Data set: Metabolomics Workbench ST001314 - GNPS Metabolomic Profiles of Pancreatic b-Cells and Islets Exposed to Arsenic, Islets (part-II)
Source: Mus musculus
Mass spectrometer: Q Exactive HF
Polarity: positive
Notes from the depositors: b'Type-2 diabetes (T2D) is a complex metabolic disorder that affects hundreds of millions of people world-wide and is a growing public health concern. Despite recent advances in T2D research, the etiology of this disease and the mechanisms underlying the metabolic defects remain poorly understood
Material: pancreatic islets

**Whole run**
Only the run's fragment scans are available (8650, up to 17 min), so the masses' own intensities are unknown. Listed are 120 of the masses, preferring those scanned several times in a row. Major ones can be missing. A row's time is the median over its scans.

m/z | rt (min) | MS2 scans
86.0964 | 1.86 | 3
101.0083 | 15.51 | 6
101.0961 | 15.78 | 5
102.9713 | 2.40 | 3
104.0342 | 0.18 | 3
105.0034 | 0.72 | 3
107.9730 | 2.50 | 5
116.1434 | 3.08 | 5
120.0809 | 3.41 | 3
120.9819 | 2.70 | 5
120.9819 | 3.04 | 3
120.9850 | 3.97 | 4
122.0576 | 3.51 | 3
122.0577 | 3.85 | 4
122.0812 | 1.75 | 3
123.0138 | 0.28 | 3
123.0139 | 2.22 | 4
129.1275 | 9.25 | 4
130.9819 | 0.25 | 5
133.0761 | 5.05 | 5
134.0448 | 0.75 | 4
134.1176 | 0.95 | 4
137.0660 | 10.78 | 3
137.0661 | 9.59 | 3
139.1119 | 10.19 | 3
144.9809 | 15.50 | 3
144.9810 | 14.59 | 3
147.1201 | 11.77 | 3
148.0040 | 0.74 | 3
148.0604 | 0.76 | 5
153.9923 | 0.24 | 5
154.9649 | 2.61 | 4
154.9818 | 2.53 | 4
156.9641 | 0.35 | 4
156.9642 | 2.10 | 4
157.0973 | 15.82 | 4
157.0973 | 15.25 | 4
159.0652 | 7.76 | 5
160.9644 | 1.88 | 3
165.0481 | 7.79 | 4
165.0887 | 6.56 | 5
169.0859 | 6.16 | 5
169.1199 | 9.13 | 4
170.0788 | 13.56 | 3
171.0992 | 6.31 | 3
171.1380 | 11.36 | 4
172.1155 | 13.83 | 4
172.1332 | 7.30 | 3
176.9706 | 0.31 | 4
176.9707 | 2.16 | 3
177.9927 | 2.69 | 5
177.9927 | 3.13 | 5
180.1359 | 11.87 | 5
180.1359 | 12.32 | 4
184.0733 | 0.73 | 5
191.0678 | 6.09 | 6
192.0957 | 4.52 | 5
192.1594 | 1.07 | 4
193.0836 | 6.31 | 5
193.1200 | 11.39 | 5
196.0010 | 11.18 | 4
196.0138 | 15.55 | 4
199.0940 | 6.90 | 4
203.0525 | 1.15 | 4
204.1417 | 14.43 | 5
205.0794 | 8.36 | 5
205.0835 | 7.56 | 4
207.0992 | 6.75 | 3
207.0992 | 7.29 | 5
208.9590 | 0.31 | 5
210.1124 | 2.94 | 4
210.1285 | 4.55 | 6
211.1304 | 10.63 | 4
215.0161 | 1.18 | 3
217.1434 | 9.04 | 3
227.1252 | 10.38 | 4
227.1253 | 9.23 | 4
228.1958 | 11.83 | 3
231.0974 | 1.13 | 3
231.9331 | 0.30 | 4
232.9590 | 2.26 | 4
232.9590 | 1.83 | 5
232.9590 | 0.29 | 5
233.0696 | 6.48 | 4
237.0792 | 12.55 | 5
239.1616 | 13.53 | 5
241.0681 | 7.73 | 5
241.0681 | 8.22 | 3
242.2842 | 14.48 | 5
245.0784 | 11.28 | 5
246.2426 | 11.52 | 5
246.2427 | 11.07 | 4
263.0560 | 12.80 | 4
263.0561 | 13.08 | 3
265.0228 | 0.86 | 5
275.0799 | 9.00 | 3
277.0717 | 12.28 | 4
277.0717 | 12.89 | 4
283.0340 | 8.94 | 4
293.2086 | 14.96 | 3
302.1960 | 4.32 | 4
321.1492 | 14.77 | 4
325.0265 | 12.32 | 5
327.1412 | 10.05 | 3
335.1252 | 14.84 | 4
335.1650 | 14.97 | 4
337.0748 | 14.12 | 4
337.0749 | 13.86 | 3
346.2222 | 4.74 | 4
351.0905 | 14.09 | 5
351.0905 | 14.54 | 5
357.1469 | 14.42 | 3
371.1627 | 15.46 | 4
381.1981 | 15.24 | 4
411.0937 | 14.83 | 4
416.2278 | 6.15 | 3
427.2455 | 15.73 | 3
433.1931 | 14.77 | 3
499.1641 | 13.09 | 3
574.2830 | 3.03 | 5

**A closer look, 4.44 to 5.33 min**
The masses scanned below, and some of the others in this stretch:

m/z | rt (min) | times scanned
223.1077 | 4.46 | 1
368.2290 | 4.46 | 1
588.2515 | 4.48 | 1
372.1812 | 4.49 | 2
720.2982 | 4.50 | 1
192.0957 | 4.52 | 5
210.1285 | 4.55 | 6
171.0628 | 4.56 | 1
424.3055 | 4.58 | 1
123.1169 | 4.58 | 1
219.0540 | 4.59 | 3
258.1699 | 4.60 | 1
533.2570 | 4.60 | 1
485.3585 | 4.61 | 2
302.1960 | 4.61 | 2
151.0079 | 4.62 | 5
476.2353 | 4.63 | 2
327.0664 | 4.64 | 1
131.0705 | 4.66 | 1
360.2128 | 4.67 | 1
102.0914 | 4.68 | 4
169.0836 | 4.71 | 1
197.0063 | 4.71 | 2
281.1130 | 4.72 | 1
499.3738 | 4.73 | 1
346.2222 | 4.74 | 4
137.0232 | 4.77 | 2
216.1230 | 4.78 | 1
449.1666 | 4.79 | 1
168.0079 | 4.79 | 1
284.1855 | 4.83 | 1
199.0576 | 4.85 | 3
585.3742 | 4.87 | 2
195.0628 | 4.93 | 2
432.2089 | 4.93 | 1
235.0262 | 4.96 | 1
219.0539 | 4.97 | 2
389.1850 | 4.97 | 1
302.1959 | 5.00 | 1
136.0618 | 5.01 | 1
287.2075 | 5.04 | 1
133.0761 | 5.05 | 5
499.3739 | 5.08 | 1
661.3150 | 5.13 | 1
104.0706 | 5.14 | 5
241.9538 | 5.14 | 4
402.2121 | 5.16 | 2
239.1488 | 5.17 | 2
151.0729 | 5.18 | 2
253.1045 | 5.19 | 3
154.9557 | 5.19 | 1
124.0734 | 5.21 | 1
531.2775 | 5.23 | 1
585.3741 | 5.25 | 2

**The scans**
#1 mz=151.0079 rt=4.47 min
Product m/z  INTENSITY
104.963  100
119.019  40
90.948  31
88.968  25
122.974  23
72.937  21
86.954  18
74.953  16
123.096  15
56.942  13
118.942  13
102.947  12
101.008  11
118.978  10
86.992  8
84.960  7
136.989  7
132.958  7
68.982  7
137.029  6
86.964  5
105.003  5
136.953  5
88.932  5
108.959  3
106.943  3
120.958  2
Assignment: Reads as inorganic or metal-containing ion. Confidence 0.80.

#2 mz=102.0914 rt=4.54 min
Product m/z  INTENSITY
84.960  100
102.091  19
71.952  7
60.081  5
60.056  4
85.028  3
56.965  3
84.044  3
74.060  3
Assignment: Tentative composition C5H12NO+. Possibly formed in the source. Much of the strong signal is not assigned to this ion.

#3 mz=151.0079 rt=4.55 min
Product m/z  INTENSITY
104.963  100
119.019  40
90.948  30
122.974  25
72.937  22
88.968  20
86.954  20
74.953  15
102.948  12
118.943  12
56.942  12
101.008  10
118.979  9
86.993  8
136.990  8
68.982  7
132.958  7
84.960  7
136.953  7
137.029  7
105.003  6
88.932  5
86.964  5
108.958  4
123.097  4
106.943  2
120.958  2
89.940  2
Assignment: Reads as inorganic or metal-containing ion. Confidence 0.80.

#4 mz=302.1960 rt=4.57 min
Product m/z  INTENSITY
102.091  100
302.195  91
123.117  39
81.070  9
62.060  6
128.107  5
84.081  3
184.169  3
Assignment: Assigned product ions: 128.107 C7H14NO+, 123.117 C9H15+, 102.091 C5H12NO+, 81.070 C6H9+, 62.060 C2H8NO+. Composition C15H28NO5+; not identified further. Confidence 1.00.

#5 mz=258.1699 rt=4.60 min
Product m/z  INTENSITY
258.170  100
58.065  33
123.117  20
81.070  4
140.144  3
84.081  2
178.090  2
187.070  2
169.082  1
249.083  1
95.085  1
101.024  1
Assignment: Assigned product ions: 140.144 C9H18N+, 123.117 C9H15+, 84.081 C5H10N+, 81.070 C6H9+, 58.065 C3H8N+. C13H24NO4+; most likely C13H23NO4 as [M+H]+. No structure assigned. Confidence 0.98.
Ranked candidates for C13H23NO4 [M+H]+: 4-oxo-4-(2,2,6,6-tetramethylpiperidin-4-yl)oxybutanoic acid, CC1(C)CC(OC(=O)CCC(=O)O)CC(C)(C)N1, p=39% | COC(=O)CC(=O)OC1CC(C)(C)NC(C)(C)C1, p=7% | something else, p=54%

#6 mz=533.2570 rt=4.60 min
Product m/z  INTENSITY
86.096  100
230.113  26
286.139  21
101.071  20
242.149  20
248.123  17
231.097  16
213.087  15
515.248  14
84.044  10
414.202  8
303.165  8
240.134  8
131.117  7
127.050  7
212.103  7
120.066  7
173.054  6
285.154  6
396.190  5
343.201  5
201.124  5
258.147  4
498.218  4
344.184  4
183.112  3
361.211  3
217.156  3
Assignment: C21H37N6O10+; most likely C21H36N6O10 as [M+H]+. No structure assigned. Confidence 0.99. Likely class: Carboxylic acids and derivatives.
Ranked candidates for C21H36N6O10 [M+H]+: CC(C)CC(NC(=O)C(CC(=O)O)NC(=O)CN)C(=O)NC(CCC(N)=O)C(=O)NC(C(=O)O)C(C)O (in silico), p=11% | something else, p=89%

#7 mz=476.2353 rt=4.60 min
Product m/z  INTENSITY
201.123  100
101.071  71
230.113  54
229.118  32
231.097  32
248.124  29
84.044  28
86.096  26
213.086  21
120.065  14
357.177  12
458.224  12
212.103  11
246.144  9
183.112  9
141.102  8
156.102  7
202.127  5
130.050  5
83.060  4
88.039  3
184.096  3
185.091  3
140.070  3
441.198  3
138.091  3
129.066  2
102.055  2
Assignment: Peaks explained: 230.113 C9H16N3O4+, 229.118 C10H17N2O4+, 201.123 C9H17N2O3+, 101.071 C4H9N2O+. C19H34N5O9+; most likely C19H33N5O9 as [M+H]+. No structure assigned. Confidence 1.00. Likely class: Polypeptides.

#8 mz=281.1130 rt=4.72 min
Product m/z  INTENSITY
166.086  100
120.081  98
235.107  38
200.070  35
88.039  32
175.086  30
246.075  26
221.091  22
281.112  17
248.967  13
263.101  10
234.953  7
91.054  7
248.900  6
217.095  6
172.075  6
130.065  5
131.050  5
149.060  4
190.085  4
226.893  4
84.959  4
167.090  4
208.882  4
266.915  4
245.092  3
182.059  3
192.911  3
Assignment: C13H16N2O5, seen as [M+H]+. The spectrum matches Asp-Phe, NC(CC(=O)O)C(=O)NC(Cc1ccccc1)C(=O)O (MSI level 2).

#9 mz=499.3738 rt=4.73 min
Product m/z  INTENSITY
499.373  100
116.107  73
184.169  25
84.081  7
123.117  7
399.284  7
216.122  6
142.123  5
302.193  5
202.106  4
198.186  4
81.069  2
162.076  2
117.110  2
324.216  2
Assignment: Fragments: 184.169 C11H22NO+, 123.117 C9H15+, 116.107 C6H14NO+, 84.081 C5H10N+. C27H51N2O6+; most likely C27H50N2O6 as [M+H]+. No structure assigned. Confidence 0.92.

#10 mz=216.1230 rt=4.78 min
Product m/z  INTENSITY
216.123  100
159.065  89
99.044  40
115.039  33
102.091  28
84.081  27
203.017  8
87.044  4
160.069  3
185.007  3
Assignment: Fragment formulas: 159.065 C7H11O4+, 115.039 C5H7O3+, 102.091 C5H12NO+, 99.044 C5H7O2+, 87.044 C4H7O2+, 84.081 C5H10N+. Composition C10H18NO4+; not identified further. Confidence 0.99.

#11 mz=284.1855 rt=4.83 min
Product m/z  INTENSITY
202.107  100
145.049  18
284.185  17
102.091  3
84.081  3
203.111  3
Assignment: Peaks explained: 202.107 C9H16NO4+, 145.049 C6H9O4+. Tentative composition C15H26NO4+. Confidence 0.68.

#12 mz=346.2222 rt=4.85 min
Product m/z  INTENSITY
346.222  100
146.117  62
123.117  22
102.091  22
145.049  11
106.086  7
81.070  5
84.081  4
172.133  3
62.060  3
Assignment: Peaks explained: 146.117 C7H16NO2+, 123.117 C9H15+, 102.091 C5H12NO+. Composition C17H32NO6+; not identified further. Confidence 0.95.

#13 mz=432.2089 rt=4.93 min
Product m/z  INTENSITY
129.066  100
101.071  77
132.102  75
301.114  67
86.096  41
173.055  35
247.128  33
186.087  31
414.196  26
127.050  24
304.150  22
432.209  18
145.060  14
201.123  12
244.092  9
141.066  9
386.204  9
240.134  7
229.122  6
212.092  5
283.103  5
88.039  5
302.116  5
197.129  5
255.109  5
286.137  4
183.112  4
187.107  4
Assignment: Fragments: 129.066 C5H9N2O2+, 101.071 C4H9N2O+. C17H30N5O8+; most likely C17H29N5O8 as [M+H]+. No structure assigned. Confidence 1.00.

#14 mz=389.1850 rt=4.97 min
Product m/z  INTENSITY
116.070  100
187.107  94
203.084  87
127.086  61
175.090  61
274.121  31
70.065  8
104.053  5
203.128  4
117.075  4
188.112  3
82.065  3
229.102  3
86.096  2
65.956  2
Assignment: Assigned ions: 187.107 C8H15N2O3+, 116.070 C5H10NO2+. C16H29N4O5S+; most likely C16H28N4O5S as [M+H]+. No structure assigned. Confidence 1.00.
Ranked candidates for C16H28N4O5S [M+H]+: CSCCC(NC(=O)C(C)N)C(=O)NC(C)C(=O)N1CCCC1C(=O)O (in silico), p=22% | something else, p=78%

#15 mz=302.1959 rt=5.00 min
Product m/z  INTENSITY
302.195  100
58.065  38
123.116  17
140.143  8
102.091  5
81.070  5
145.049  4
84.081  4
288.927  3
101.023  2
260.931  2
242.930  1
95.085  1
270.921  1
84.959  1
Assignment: Peaks explained: 145.049 C6H9O4+, 140.143 C9H18N+, 123.116 C9H15+, 102.091 C5H12NO+, 81.070 C6H9+, 58.065 C3H8N+. C15H28NO5+; most likely C15H27NO5 as [M+H]+. No structure assigned. Confidence 0.97.
Ranked candidates for C15H27NO5 [M+H]+: CC1(C)CC(OC(=O)CCC(=O)OCCO)CC(C)(C)N1, p=45% | CC1(C)CC(OCCOC(=O)CCC(=O)O)CC(C)(C)N1 (in silico), p=3% | something else, p=52%

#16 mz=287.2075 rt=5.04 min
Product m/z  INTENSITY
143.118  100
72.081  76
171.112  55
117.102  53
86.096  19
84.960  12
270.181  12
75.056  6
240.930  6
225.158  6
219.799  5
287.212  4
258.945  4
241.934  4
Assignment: Peaks explained: 171.112 C8H15N2O2+, 143.118 C7H15N2O+, 117.102 C5H13N2O+, 72.081 C4H10N+. C13H27N4O3+; most likely C13H26N4O3 as [M+H]+. No structure assigned. Confidence 1.00. Likely class: Carboxylic acids and derivatives.
Ranked candidates for C13H26N4O3 [M+H]+: CC(C)CC(NC(=O)CN)C(=O)NC(C(N)=O)C(C)C (in silico), p=5% | CCC(C)C(NC(=O)CN)C(=O)NC(C(N)=O)C(C)C (in silico), p=5% | something else, p=90%

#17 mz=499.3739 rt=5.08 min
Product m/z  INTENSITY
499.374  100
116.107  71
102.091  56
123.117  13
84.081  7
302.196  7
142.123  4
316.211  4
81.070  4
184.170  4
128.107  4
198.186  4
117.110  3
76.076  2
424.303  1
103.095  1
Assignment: Peaks explained: 302.196 C15H28NO5+, 142.123 C8H16NO+, 123.117 C9H15+, 116.107 C6H14NO+, 102.091 C5H12NO+, 84.081 C5H10N+. C27H51N2O6+; most likely C27H50N2O6 as [M+H]+. No structure assigned. Confidence 0.97.

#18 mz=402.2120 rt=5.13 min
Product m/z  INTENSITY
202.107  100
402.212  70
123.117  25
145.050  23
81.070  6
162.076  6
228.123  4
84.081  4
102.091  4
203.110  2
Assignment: Fragments: 202.107 C9H16NO4+, 145.050 C6H9O4+, 123.117 C9H15+. Composition C19H32NO8+; not identified further. Confidence 0.98.

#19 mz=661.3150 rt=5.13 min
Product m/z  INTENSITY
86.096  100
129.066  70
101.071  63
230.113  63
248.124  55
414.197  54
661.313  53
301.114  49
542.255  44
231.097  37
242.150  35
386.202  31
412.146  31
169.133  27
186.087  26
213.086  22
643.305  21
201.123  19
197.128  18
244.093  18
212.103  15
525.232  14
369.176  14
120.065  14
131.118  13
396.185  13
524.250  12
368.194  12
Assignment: Fragments: 301.114 C11H17N4O6+, 248.124 C9H18N3O5+, 230.113 C9H16N3O4+, 129.066 C5H9N2O2+, 101.071 C4H9N2O+, 86.096 C5H12N+. C26H45N8O12+; most likely C26H44N8O12 as [M+H]+. No structure assigned. Confidence 0.99.

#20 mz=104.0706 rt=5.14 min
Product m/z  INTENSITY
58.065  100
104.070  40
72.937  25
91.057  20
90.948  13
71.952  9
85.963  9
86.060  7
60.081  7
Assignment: Fragment formulas: 86.060 C4H8NO+, 60.081 C3H10N+, 58.065 C3H8N+. C4H10NO2+; most likely C4H9NO2 as [M+H]+. No structure assigned. Confidence 0.99. Likely class: Carboxylic acids and derivatives.
Ranked candidates for C4H9NO2 [M+H]+: 2-aminobutyric acid, CCC(N)C(=O)O, p=34% | Dimethylglycine, CN(C)CC(=O)O, p=6% | 2-hydroxy-N,N-dimethylacetamide, CN(C)C(=O)CO, p=4% | something else, p=56%

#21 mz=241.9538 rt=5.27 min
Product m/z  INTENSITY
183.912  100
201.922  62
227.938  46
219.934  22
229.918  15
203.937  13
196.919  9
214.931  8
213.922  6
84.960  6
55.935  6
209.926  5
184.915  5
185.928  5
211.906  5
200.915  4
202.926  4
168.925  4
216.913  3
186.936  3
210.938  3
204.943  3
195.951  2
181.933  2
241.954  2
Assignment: Reads as inorganic or metal-containing ion. Confidence 0.80.

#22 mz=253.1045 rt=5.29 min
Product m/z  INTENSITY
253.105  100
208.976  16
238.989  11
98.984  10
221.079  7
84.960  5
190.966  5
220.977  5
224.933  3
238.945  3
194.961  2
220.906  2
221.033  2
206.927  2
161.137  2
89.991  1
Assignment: Reads as inorganic or metal-containing ion. Confidence 0.80.

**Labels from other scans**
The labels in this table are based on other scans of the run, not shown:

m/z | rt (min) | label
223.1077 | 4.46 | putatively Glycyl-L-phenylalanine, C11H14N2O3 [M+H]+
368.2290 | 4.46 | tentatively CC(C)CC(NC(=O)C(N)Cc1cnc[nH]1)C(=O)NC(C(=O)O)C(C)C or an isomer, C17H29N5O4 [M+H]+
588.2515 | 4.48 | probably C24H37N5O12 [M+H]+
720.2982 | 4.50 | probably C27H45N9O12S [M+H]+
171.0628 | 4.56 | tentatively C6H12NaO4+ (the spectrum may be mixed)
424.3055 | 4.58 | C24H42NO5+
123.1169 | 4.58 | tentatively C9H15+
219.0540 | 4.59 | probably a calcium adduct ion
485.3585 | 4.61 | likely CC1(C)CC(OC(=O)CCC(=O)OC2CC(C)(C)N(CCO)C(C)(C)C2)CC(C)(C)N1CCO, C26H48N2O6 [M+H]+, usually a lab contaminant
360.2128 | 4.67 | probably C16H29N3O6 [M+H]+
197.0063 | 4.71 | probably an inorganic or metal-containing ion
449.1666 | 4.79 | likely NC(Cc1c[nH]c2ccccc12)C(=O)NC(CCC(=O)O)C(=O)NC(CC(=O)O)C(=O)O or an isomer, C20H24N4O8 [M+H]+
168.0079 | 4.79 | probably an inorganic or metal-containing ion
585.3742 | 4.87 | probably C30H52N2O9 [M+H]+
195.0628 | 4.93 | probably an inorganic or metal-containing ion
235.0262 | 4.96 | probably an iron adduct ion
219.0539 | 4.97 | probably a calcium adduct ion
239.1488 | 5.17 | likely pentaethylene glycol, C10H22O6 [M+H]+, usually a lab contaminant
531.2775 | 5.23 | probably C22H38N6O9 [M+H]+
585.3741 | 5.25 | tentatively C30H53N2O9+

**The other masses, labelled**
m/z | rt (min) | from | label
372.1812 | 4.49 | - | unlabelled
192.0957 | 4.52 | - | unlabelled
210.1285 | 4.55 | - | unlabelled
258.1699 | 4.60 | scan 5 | probably C13H23NO4 [M+H]+
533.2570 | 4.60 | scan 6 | probably C21H36N6O10 [M+H]+
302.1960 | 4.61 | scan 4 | C15H28NO5+
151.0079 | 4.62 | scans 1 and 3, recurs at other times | probably an inorganic or metal-containing ion (perhaps background, or a peak's tail)
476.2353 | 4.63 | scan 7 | probably C19H33N5O9 [M+H]+
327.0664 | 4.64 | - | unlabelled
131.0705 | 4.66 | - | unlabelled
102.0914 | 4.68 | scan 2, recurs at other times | tentatively C5H12NO+ (the spectrum may be mixed) (perhaps background, or a peak's tail)
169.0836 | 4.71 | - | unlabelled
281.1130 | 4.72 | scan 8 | putatively Asp-Phe, C13H16N2O5 [M+H]+
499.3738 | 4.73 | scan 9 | probably C27H50N2O6 [M+H]+
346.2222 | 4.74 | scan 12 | C17H32NO6+
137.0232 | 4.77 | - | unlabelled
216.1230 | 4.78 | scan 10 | C10H18NO4+
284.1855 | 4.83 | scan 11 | tentatively C15H26NO4+
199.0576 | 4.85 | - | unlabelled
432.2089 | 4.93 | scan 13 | probably C17H29N5O8 [M+H]+
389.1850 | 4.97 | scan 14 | probably C16H28N4O5S [M+H]+
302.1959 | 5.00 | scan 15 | probably C15H27NO5 [M+H]+
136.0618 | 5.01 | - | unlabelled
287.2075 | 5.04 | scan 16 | probably C13H26N4O3 [M+H]+
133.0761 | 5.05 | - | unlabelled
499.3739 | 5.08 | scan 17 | probably C27H50N2O6 [M+H]+
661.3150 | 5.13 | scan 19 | probably C26H44N8O12 [M+H]+
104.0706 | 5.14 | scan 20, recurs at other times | probably C4H9NO2 [M+H]+ (perhaps background, or a peak's tail)
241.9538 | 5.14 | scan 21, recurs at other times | probably an inorganic or metal-containing ion (perhaps background, or a peak's tail)
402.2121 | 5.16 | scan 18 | C19H32NO8+
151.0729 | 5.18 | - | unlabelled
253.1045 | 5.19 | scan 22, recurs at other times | probably an inorganic or metal-containing ion (perhaps background, or a peak's tail)
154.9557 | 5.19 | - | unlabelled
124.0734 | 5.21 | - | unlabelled